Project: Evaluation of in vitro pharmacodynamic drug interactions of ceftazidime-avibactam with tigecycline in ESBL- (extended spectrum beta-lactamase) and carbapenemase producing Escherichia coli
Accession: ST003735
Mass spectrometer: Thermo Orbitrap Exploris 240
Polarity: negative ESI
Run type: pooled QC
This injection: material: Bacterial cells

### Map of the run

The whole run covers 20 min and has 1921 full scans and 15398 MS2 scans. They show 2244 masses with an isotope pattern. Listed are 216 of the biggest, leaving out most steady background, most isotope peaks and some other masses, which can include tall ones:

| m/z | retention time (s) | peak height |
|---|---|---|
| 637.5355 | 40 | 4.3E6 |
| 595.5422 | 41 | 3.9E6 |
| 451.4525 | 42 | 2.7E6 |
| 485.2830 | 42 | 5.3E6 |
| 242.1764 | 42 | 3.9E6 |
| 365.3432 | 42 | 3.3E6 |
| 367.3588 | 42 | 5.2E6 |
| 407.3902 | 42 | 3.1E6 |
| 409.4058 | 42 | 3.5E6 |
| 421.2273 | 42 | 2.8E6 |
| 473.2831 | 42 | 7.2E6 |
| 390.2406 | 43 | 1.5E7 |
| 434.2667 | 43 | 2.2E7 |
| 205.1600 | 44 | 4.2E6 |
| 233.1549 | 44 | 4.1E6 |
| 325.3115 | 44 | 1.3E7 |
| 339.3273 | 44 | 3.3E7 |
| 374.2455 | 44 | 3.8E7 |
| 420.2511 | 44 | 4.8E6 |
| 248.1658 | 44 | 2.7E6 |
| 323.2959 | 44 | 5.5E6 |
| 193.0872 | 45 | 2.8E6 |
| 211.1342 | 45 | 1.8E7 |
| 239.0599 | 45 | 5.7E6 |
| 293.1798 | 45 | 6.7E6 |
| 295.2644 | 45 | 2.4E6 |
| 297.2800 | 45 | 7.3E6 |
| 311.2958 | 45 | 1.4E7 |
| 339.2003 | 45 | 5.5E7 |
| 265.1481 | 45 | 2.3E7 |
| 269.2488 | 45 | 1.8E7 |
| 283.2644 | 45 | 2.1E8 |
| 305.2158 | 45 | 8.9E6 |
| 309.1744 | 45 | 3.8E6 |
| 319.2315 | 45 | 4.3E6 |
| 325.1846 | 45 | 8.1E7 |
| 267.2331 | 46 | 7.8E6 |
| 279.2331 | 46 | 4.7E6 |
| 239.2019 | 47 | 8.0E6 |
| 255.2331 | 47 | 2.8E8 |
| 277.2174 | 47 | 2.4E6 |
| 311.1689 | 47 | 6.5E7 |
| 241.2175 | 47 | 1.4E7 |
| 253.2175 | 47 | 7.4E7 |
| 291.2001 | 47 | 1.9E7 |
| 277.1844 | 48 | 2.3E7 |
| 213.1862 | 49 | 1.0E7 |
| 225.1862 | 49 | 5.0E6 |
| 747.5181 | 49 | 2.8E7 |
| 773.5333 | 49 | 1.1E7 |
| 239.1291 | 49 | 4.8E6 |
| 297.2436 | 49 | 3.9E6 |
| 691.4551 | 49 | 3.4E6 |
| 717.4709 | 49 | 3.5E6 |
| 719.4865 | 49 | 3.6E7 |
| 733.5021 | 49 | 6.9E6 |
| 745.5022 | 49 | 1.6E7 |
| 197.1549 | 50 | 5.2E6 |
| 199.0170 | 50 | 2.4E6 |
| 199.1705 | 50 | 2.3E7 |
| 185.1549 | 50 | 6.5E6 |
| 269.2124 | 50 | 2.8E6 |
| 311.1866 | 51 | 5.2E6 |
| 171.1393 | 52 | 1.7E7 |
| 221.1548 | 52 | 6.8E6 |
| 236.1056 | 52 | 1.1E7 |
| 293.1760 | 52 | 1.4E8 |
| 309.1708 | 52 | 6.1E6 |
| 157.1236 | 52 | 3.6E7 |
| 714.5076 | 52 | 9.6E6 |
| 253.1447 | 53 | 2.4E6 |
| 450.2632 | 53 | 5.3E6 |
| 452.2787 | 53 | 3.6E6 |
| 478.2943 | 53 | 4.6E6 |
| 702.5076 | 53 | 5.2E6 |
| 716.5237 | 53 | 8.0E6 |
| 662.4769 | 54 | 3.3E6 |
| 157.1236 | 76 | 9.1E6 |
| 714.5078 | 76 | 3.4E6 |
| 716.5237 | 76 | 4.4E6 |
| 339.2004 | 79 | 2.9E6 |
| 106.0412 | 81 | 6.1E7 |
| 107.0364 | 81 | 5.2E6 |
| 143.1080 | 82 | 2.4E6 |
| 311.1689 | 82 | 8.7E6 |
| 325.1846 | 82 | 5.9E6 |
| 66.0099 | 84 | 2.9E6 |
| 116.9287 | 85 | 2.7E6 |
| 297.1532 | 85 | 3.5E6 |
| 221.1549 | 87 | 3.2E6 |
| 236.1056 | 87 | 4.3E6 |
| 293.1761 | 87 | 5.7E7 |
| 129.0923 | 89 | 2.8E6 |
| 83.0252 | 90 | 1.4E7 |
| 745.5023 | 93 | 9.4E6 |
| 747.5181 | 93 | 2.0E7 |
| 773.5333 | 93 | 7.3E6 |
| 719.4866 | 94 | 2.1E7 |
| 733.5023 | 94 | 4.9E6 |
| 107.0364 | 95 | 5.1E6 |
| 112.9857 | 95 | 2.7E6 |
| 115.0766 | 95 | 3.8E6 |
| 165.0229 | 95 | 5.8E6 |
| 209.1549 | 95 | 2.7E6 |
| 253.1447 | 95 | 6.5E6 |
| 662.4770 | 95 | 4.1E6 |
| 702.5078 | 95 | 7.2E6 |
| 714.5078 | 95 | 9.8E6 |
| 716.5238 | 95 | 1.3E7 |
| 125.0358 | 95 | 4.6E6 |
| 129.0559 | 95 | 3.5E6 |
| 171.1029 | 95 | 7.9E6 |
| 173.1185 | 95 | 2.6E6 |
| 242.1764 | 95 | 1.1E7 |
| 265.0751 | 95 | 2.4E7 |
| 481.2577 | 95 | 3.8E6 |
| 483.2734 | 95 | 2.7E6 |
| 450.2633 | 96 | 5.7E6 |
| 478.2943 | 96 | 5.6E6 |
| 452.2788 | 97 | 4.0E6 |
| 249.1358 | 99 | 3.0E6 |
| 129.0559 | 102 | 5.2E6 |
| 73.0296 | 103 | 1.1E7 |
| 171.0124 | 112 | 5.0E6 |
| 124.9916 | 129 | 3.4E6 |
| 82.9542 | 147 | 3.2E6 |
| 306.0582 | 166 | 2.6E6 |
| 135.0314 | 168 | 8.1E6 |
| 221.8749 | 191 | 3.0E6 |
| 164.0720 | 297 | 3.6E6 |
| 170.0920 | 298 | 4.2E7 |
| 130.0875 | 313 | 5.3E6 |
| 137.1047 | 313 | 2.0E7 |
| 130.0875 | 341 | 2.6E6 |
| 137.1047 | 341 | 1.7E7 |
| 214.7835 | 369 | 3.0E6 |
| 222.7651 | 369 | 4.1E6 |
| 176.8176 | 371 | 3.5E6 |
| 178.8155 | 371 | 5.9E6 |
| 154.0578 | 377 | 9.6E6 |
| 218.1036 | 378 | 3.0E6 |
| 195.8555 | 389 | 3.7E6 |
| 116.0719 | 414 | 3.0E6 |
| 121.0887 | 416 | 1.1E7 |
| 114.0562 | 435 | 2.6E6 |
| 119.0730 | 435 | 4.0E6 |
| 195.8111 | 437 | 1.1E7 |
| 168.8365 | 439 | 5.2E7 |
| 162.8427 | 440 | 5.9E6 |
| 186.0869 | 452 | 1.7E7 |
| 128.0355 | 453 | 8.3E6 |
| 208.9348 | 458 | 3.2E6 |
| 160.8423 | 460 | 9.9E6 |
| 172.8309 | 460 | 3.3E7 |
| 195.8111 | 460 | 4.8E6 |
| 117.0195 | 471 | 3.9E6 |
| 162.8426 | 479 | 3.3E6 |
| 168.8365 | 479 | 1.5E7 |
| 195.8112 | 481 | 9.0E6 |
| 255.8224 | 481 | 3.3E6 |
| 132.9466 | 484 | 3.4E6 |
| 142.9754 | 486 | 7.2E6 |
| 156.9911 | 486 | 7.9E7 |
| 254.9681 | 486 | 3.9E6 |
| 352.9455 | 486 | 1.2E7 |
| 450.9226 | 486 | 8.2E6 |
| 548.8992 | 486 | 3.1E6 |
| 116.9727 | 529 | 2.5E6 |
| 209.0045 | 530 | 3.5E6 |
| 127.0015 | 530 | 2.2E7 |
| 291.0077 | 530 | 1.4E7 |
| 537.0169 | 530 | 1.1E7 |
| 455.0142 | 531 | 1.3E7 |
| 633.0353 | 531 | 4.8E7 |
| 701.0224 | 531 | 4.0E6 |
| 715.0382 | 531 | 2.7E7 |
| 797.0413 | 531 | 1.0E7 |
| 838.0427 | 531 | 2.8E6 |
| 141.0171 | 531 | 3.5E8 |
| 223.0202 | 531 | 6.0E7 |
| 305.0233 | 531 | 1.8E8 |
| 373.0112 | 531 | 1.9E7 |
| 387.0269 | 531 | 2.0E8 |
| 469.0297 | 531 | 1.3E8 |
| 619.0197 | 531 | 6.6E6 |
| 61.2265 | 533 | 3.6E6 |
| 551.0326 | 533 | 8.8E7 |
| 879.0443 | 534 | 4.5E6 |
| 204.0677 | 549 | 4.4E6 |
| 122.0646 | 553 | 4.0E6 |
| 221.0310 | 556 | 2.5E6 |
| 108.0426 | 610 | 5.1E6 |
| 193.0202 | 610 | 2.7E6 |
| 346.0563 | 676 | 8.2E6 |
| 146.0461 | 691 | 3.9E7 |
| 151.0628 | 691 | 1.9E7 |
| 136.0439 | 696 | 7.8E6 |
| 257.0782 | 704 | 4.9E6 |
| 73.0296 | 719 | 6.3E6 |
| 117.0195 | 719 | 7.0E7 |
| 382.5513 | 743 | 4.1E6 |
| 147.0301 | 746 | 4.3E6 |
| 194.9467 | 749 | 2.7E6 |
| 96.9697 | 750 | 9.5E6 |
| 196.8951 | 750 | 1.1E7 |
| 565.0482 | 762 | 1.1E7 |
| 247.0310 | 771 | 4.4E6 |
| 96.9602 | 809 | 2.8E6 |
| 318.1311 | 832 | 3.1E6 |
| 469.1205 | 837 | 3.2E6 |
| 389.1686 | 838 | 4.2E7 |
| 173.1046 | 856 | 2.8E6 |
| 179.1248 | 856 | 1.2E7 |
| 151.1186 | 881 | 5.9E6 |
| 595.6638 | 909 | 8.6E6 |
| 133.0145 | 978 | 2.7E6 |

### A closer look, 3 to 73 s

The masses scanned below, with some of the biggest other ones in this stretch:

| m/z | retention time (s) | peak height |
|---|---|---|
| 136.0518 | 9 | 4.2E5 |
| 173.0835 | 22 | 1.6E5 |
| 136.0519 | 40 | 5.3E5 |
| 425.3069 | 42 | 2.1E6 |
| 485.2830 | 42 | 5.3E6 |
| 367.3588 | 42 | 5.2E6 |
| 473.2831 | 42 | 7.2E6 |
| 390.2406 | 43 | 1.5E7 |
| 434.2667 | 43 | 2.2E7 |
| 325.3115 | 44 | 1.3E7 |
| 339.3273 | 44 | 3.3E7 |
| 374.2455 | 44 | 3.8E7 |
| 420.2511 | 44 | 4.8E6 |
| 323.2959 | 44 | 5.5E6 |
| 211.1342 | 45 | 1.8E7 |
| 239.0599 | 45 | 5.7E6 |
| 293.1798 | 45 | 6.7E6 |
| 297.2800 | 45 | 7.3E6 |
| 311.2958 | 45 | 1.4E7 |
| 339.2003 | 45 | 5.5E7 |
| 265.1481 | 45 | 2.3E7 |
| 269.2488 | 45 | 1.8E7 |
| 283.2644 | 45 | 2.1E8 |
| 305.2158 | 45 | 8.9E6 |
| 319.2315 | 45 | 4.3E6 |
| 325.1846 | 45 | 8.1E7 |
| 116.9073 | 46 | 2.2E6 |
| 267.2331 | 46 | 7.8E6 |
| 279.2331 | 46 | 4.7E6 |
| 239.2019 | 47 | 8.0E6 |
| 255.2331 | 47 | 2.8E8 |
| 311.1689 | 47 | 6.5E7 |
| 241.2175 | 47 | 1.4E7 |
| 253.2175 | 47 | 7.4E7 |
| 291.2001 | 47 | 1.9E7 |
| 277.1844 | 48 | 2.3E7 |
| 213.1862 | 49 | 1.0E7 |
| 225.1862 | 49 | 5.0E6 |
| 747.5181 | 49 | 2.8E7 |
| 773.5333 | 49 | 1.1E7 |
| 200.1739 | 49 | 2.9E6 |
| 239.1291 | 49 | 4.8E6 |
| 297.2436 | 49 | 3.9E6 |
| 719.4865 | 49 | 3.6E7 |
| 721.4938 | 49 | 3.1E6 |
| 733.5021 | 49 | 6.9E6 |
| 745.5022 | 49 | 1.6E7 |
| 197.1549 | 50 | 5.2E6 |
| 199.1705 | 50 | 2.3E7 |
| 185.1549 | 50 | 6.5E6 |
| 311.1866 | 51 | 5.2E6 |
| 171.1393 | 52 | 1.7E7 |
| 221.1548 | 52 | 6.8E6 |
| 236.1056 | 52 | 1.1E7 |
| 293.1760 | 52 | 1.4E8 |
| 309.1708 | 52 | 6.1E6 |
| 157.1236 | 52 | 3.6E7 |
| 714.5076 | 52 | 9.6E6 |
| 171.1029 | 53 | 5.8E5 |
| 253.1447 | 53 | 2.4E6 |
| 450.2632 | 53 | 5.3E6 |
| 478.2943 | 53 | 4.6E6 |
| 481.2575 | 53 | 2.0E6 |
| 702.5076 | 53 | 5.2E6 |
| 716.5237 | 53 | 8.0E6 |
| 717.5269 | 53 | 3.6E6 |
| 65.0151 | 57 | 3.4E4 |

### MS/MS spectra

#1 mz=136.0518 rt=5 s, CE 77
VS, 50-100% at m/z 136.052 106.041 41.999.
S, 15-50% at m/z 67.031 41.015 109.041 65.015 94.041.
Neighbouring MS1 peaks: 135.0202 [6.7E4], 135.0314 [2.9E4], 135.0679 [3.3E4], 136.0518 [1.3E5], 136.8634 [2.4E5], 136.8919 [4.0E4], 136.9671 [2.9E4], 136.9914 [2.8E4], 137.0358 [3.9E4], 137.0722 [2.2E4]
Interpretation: The ion is C6H6N3O-. (p = 1.00).
Peak assignments:
41.999: CNO- loss of C5H6N2
65.015: C3HN2- loss of C3H5NO
67.031: C3H3N2- loss of C3H3NO
94.041: C4H4N3- loss of C2H2O
106.041: C5H4N3- loss of CH2O
109.041: C5H5N2O- loss of HCN
136.052: C6H6N3O- (precursor)

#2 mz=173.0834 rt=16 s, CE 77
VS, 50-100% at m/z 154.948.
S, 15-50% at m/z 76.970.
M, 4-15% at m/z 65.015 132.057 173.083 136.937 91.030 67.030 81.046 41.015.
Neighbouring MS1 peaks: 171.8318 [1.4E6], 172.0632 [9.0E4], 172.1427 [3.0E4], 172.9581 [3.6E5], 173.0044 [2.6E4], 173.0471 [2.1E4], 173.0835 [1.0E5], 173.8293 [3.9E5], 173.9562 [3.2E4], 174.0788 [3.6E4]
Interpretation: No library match. Formula: undetermined. The spectrum may be mixed.

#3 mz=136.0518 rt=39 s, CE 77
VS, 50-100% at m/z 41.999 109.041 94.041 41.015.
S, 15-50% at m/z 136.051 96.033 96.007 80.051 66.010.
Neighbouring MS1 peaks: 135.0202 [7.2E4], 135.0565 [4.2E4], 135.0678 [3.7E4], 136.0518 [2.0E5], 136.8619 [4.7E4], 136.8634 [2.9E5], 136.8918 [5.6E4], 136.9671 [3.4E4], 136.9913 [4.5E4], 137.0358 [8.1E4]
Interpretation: The ion is C6H6N3O-. (p = 0.98).
Peak assignments:
41.999: CNO- loss of C5H6N2
80.051: C5H6N- loss of CN2O
94.041: C4H4N3- loss of C2H2O
96.033: C4H4N2O-•
109.041: C5H5N2O- loss of HCN
136.051: C6H6N3O- (precursor)

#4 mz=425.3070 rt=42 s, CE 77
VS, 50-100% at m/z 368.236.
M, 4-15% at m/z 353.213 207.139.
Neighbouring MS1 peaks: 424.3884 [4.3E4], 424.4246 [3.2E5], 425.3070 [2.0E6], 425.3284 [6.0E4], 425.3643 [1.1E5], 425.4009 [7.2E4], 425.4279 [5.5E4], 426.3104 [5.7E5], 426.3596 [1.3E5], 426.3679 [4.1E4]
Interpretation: Likely formula C28H42O3 ([M-H]-, ion C28H41O3-). (p = 0.81).
Structure candidates for C28H42O3 [M-H]-, most likely first:
CC(C)(C)c1cc(O)cc(C(C)(C)C)c1Oc1c(C(C)(C)C)cc(O)cc1C(C)(C)C 11%
CC(C)(C)c1cc(Oc2cc(C(C)(C)C)c(O)c(C(C)(C)C)c2)cc(C(C)(C)C)c1O 8%
CC(C)(C)c1cc(Oc2cc(C(C)(C)C)c(O)cc2C(C)(C)C)c(C(C)(C)C)cc1O 4%
3,5-dibutyl-4-(2,6-dibutyl-4-hydroxyphenoxy)phenol, CCCCc1cc(O)cc(CCCC)c1Oc1c(CCCC)cc(O)cc1CCCC 4%
other 73%
Peak assignments:
207.139: C13H19O2-
353.213: C23H29O3- loss of C5H12
368.236: C24H32O3-•

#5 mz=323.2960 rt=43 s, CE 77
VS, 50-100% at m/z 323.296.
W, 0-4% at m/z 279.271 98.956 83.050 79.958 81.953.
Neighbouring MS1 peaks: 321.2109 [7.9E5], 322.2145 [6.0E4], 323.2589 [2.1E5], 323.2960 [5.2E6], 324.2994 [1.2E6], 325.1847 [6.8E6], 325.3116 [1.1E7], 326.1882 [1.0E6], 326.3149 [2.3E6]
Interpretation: Likely formula C21H40O2 ([M-H]-, ion C21H39O2-). (p = 0.96).
Peak assignments:
83.050: C5H7O-
279.271: C19H35O- loss of C2H4O
323.296: C21H39O2- (precursor)

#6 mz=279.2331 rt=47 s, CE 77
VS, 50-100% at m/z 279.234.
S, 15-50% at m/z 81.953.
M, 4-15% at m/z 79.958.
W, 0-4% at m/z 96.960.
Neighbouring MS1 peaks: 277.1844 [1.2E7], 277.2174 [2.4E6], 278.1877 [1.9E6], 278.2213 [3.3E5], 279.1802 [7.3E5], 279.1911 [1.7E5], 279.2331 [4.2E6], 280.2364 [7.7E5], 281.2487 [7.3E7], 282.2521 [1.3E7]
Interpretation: Tentative composition C18H31O2-.

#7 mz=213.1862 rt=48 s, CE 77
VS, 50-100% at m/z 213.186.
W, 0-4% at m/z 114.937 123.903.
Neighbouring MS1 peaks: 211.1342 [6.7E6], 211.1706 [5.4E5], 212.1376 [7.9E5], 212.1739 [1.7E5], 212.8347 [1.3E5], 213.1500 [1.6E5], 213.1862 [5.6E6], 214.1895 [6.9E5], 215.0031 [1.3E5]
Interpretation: The ion is C13H25O2-. A better scan would help confirm this.

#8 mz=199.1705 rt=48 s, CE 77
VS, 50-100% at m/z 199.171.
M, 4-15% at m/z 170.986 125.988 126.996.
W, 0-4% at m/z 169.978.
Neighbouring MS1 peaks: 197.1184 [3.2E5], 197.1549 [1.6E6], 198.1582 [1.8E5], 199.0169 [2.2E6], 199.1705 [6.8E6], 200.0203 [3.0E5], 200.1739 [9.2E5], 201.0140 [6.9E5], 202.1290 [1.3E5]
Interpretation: The ion is C12H23O2-.

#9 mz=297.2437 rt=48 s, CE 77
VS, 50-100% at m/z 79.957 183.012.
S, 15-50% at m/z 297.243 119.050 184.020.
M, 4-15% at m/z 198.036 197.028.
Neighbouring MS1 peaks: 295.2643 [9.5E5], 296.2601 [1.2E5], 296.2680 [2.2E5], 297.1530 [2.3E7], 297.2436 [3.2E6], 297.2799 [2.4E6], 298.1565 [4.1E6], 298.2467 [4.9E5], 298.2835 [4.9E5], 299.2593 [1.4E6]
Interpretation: Likely formula C18H34O3 ([M-H]-, ion C18H33O3-). The spectrum may be mixed.

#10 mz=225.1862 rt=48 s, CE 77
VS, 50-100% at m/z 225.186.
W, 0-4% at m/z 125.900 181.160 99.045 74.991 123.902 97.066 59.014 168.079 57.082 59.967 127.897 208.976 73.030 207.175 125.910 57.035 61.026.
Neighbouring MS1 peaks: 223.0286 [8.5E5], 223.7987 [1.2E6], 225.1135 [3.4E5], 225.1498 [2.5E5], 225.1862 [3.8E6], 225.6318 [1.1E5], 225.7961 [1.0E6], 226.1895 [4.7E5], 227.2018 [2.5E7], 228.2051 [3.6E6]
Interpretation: The ion is C14H25O2-. Possibly formed in the source.

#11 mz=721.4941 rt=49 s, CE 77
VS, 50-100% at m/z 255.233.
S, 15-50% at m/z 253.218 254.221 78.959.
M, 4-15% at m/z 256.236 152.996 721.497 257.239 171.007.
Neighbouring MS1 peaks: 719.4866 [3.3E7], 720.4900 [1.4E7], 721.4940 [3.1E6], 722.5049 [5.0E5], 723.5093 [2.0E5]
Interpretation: Tentative composition C38H72O10P-.

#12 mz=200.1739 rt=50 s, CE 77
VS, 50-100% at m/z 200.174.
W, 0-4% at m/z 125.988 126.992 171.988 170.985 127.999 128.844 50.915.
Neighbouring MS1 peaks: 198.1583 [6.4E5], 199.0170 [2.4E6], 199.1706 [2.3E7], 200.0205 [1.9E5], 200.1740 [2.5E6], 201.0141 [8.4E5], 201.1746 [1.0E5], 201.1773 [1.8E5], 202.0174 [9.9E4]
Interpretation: The ion is C12H23O2-. The selected precursor is its M+1 isotope peak.

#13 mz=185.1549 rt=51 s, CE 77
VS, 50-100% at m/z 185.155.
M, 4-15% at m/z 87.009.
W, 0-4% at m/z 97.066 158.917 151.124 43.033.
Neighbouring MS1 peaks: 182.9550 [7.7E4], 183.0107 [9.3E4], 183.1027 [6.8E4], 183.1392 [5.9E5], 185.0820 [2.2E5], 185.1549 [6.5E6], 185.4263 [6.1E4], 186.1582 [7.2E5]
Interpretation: Likely formula C11H22O2 ([M-H]-, ion C11H21O2-).

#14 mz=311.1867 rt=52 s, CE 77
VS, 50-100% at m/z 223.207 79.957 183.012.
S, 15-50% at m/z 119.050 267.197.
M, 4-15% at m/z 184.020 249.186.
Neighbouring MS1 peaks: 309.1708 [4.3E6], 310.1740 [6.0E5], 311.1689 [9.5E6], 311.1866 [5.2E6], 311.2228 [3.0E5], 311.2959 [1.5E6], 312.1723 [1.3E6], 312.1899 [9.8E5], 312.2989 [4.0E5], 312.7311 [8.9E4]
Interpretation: Likely formula C17H28O5 ([M-H]-, ion C17H27O5-). (p = 0.87) The spectrum may be mixed.
Structure candidates for C17H28O5 [M-H]-, most likely first:
11-(2-hydroxy-3,4-dimethyl-5-oxofuran-2-yl)undecanoic acid, CC1=C(C)C(O)(CCCCCCCCCCC(=O)O)OC1=O 19%
COC(C)(C)CCCC(C)CC=C(C(=O)O)C(C)=CC(=O)O 15%
5-oxo-2-(1-oxododecan-2-yl)oxolane-2-carboxylic acid, CCCCCCCCCCC(C=O)C1(C(=O)O)CCC(=O)O1 3%
other 63%
Peak assignments:
119.050: C8H7O- loss of C9H20O4
223.207: C15H27O- loss of C2O4
249.186: C16H25O2- loss of CH2O3
267.197: C16H27O3- loss of CO2

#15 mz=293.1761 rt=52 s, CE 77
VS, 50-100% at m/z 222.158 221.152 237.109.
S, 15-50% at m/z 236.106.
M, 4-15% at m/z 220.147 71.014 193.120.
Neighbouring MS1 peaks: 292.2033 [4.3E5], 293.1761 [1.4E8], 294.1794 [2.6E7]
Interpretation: Likely formula C17H26O4 ([M-H]-, ion C17H25O4-). Much of the strong signal is not assigned to this ion.

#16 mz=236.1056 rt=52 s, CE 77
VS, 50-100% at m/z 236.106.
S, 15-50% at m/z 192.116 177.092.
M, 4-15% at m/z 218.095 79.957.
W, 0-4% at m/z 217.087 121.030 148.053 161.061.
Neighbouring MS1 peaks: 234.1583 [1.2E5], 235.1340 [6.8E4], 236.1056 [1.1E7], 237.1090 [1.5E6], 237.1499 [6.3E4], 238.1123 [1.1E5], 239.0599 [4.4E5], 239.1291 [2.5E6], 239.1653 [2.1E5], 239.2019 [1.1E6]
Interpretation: Elutes with scan 15, whose fragments include this mass, so it may be a piece formed before the scan. Going by this scan only: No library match. Ranked ion formulas (unconfirmed): C9H19NO4P-, score 0.14. Neutral losses: H2O to 218.095, CO2 to 192.116.

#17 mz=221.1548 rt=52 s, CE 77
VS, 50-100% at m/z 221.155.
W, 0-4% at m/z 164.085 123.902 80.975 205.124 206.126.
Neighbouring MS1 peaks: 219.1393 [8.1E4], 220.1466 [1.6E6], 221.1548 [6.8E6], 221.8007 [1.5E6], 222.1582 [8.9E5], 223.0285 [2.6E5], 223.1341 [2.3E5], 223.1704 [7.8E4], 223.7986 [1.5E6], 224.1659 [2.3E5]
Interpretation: The ion is C14H21O2-. Possibly formed in the source.

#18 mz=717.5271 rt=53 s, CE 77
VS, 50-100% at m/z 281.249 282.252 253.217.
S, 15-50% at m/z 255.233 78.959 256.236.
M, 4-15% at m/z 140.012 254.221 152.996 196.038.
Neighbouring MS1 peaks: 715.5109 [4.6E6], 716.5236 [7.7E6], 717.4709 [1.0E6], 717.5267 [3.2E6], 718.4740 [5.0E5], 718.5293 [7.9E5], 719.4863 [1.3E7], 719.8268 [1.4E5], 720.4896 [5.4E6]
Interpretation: A weak lead: PE 34:1, C39H76NO8P, [M-H]-. The selected precursor is its M+1 isotope peak. (p = 0.51)

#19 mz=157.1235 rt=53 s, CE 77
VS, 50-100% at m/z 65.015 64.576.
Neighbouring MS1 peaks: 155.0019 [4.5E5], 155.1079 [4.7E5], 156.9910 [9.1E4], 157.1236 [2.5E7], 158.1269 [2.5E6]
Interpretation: The ion is C9H17O2-. A better scan would help confirm this. Much of the strong signal is not assigned to this ion.

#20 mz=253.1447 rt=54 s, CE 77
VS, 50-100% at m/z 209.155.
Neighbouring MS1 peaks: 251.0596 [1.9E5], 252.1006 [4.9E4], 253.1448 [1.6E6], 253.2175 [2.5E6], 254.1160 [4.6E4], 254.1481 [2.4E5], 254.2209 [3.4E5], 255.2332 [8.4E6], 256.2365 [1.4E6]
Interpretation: Likely C=C1C(=O)OC(CCCCCCCC)C1C(=O)O (C14H22O4, [M-H]-). A better scan would help confirm this. (p = 0.76) The spectrum may be mixed.
Structure candidates for C14H22O4 [M-H]-, most likely first:
C=C1C(=O)OC(CCCCCCCC)C1C(=O)O 76%
other 24%
Peak assignments:
209.155: C13H21O2- loss of CO2

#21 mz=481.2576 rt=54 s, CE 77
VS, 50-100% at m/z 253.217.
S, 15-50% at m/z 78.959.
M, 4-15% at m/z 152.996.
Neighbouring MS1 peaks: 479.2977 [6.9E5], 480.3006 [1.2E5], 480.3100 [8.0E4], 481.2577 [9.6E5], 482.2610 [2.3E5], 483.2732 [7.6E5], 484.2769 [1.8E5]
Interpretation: Probably LPG 16:1, C22H43O9P, as [M-H]-. (p = 0.86).
Peak assignments:
78.959: O3P-
152.996: C3H6O5P-
253.217: C16H29O2-

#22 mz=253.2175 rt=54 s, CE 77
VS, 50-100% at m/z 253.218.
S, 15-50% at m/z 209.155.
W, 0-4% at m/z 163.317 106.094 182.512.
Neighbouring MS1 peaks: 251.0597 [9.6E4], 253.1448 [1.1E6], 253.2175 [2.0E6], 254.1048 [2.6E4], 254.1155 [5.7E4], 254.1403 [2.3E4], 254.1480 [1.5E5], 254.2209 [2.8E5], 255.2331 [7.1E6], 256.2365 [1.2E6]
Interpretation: Likely formula C16H30O2 ([M-H]-, ion C16H29O2-). A better scan would help confirm this. (p = 0.73).
Peak assignments:
209.155: C13H21O2- loss of C3H8
253.218: C16H29O2- (precursor)

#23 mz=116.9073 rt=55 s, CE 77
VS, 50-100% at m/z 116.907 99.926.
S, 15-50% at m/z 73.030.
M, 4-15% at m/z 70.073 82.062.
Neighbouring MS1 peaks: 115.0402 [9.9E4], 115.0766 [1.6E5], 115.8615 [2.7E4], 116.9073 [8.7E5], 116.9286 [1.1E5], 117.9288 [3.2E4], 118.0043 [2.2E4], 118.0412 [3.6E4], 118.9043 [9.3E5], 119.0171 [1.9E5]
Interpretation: Tentative composition CCl3-.

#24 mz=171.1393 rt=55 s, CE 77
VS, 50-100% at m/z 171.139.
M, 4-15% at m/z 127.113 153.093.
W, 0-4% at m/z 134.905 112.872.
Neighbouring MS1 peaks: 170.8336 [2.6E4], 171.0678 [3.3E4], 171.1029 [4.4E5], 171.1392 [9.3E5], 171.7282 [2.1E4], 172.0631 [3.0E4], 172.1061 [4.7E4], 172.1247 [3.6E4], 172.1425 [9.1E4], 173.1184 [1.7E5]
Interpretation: Likely formula C10H20O2 ([M-H]-, ion C10H19O2-).

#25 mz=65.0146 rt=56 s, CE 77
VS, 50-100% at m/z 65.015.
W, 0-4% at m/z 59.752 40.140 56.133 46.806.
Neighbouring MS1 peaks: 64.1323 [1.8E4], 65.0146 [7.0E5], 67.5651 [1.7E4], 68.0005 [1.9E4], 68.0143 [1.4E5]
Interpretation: The ion is C3HN2-. A better scan would help confirm this.

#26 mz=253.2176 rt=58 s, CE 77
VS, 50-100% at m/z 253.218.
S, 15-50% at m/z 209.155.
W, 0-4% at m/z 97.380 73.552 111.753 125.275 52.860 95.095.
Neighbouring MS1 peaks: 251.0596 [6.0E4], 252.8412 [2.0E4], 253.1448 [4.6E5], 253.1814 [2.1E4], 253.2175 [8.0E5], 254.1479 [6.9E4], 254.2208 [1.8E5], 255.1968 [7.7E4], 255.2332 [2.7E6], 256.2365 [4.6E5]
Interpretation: Likely formula C16H30O2 ([M-H]-, ion C16H29O2-). A better scan would help confirm this. (p = 0.74).
Peak assignments:
209.155: C13H21O2- loss of C3H8
253.218: C16H29O2- (precursor)

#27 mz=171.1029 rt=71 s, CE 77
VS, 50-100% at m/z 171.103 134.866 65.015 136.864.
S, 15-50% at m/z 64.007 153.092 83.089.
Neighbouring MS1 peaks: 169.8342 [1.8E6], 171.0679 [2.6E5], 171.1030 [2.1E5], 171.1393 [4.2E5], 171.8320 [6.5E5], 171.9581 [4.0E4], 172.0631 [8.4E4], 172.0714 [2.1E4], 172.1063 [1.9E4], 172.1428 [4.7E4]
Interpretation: The ion is C9H15O3-. The spectrum may be mixed.

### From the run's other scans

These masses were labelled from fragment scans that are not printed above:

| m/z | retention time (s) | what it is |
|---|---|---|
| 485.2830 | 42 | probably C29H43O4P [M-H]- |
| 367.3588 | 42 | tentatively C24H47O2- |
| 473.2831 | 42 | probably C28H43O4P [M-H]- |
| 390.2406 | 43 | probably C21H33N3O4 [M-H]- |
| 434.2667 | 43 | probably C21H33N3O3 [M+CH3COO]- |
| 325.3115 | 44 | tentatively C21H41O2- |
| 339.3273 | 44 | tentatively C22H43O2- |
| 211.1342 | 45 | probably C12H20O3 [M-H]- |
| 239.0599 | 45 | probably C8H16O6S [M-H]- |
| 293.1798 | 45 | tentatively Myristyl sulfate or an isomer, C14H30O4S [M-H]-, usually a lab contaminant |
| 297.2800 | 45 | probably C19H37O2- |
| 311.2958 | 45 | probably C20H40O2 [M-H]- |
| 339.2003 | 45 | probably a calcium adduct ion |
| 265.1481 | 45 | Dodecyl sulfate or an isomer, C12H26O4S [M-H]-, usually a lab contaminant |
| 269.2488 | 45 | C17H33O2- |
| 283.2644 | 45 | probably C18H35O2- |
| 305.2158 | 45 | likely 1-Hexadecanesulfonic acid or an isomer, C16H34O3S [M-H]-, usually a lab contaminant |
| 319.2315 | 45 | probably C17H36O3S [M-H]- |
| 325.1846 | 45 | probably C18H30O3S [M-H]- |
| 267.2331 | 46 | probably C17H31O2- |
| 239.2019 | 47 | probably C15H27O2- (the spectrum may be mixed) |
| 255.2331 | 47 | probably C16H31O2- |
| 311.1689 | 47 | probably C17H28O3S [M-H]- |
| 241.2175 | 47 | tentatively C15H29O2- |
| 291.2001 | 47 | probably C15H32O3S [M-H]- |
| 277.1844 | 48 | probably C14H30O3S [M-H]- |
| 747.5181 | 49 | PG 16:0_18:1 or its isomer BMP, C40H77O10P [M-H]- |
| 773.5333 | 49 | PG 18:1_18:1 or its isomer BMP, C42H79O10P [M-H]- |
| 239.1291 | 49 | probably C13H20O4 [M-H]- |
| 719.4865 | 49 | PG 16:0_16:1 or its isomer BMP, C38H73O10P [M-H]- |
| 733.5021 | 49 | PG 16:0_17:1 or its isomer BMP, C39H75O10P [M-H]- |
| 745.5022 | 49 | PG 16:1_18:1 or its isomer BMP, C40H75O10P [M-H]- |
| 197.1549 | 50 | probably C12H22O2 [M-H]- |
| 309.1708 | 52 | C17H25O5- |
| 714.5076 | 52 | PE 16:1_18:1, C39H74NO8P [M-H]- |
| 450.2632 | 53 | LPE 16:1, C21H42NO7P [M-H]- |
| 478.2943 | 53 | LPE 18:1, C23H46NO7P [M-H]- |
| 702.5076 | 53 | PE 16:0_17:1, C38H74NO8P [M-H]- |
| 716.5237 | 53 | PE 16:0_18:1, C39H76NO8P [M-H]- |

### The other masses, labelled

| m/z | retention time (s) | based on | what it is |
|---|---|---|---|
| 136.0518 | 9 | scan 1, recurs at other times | C6H6N3O- (perhaps background, or a peak's tail) |
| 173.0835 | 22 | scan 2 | unlabelled |
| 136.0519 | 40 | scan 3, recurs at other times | C6H6N3O- (perhaps background, or a peak's tail) |
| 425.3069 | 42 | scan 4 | probably C28H42O3 [M-H]- |
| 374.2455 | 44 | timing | probably [M-H]- of the molecule that gives 434.2667 (C21H33N3O3) |
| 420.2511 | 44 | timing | probably [M+HCOO]- of the molecule that gives 434.2667 (C21H33N3O3) |
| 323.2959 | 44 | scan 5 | probably C21H40O2 [M-H]- |
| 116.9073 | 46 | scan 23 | tentatively CCl3- |
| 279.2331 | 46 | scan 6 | tentatively C18H31O2- |
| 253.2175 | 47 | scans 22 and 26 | probably C16H30O2 [M-H]- |
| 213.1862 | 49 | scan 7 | probably C13H25O2- |
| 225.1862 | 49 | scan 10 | probably C14H25O2- |
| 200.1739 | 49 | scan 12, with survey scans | probably an isotope peak of 199.1705 |
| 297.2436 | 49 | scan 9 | probably C18H34O3 [M-H]- (the spectrum may be mixed) |
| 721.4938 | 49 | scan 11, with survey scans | probably an isotope peak of 719.4865 |
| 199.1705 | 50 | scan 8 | probably C12H23O2- |
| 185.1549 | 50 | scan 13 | probably C11H22O2 [M-H]- |
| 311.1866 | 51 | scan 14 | probably C17H28O5 [M-H]- (the spectrum may be mixed) |
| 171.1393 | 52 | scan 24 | probably C10H20O2 [M-H]- |
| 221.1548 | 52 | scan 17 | probably C14H21O2- |
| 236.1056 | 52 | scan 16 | unlabelled |
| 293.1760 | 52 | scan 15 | probably C17H26O4 [M-H]- (the spectrum may be mixed) |
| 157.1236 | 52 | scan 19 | probably C9H17O2- (the spectrum may be mixed) |
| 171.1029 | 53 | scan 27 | probably C9H15O3- (the spectrum may be mixed) |
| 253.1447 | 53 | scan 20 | likely C=C1C(=O)OC(CCCCCCCC)C1C(=O)O, C14H22O4 [M-H]- (the spectrum may be mixed) |
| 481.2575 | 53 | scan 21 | likely LPG 16:1, C22H43O9P [M-H]- |
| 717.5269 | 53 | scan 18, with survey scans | probably an isotope peak of 716.5237 |
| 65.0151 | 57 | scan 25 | probably C3HN2- |

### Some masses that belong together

- At 43 s, 3 masses probably come from one molecule, C21H33N3O3: 434.2667 [M+CH3COO]-, 374.2455 [M-H]- and 420.2511 [M+HCOO]-.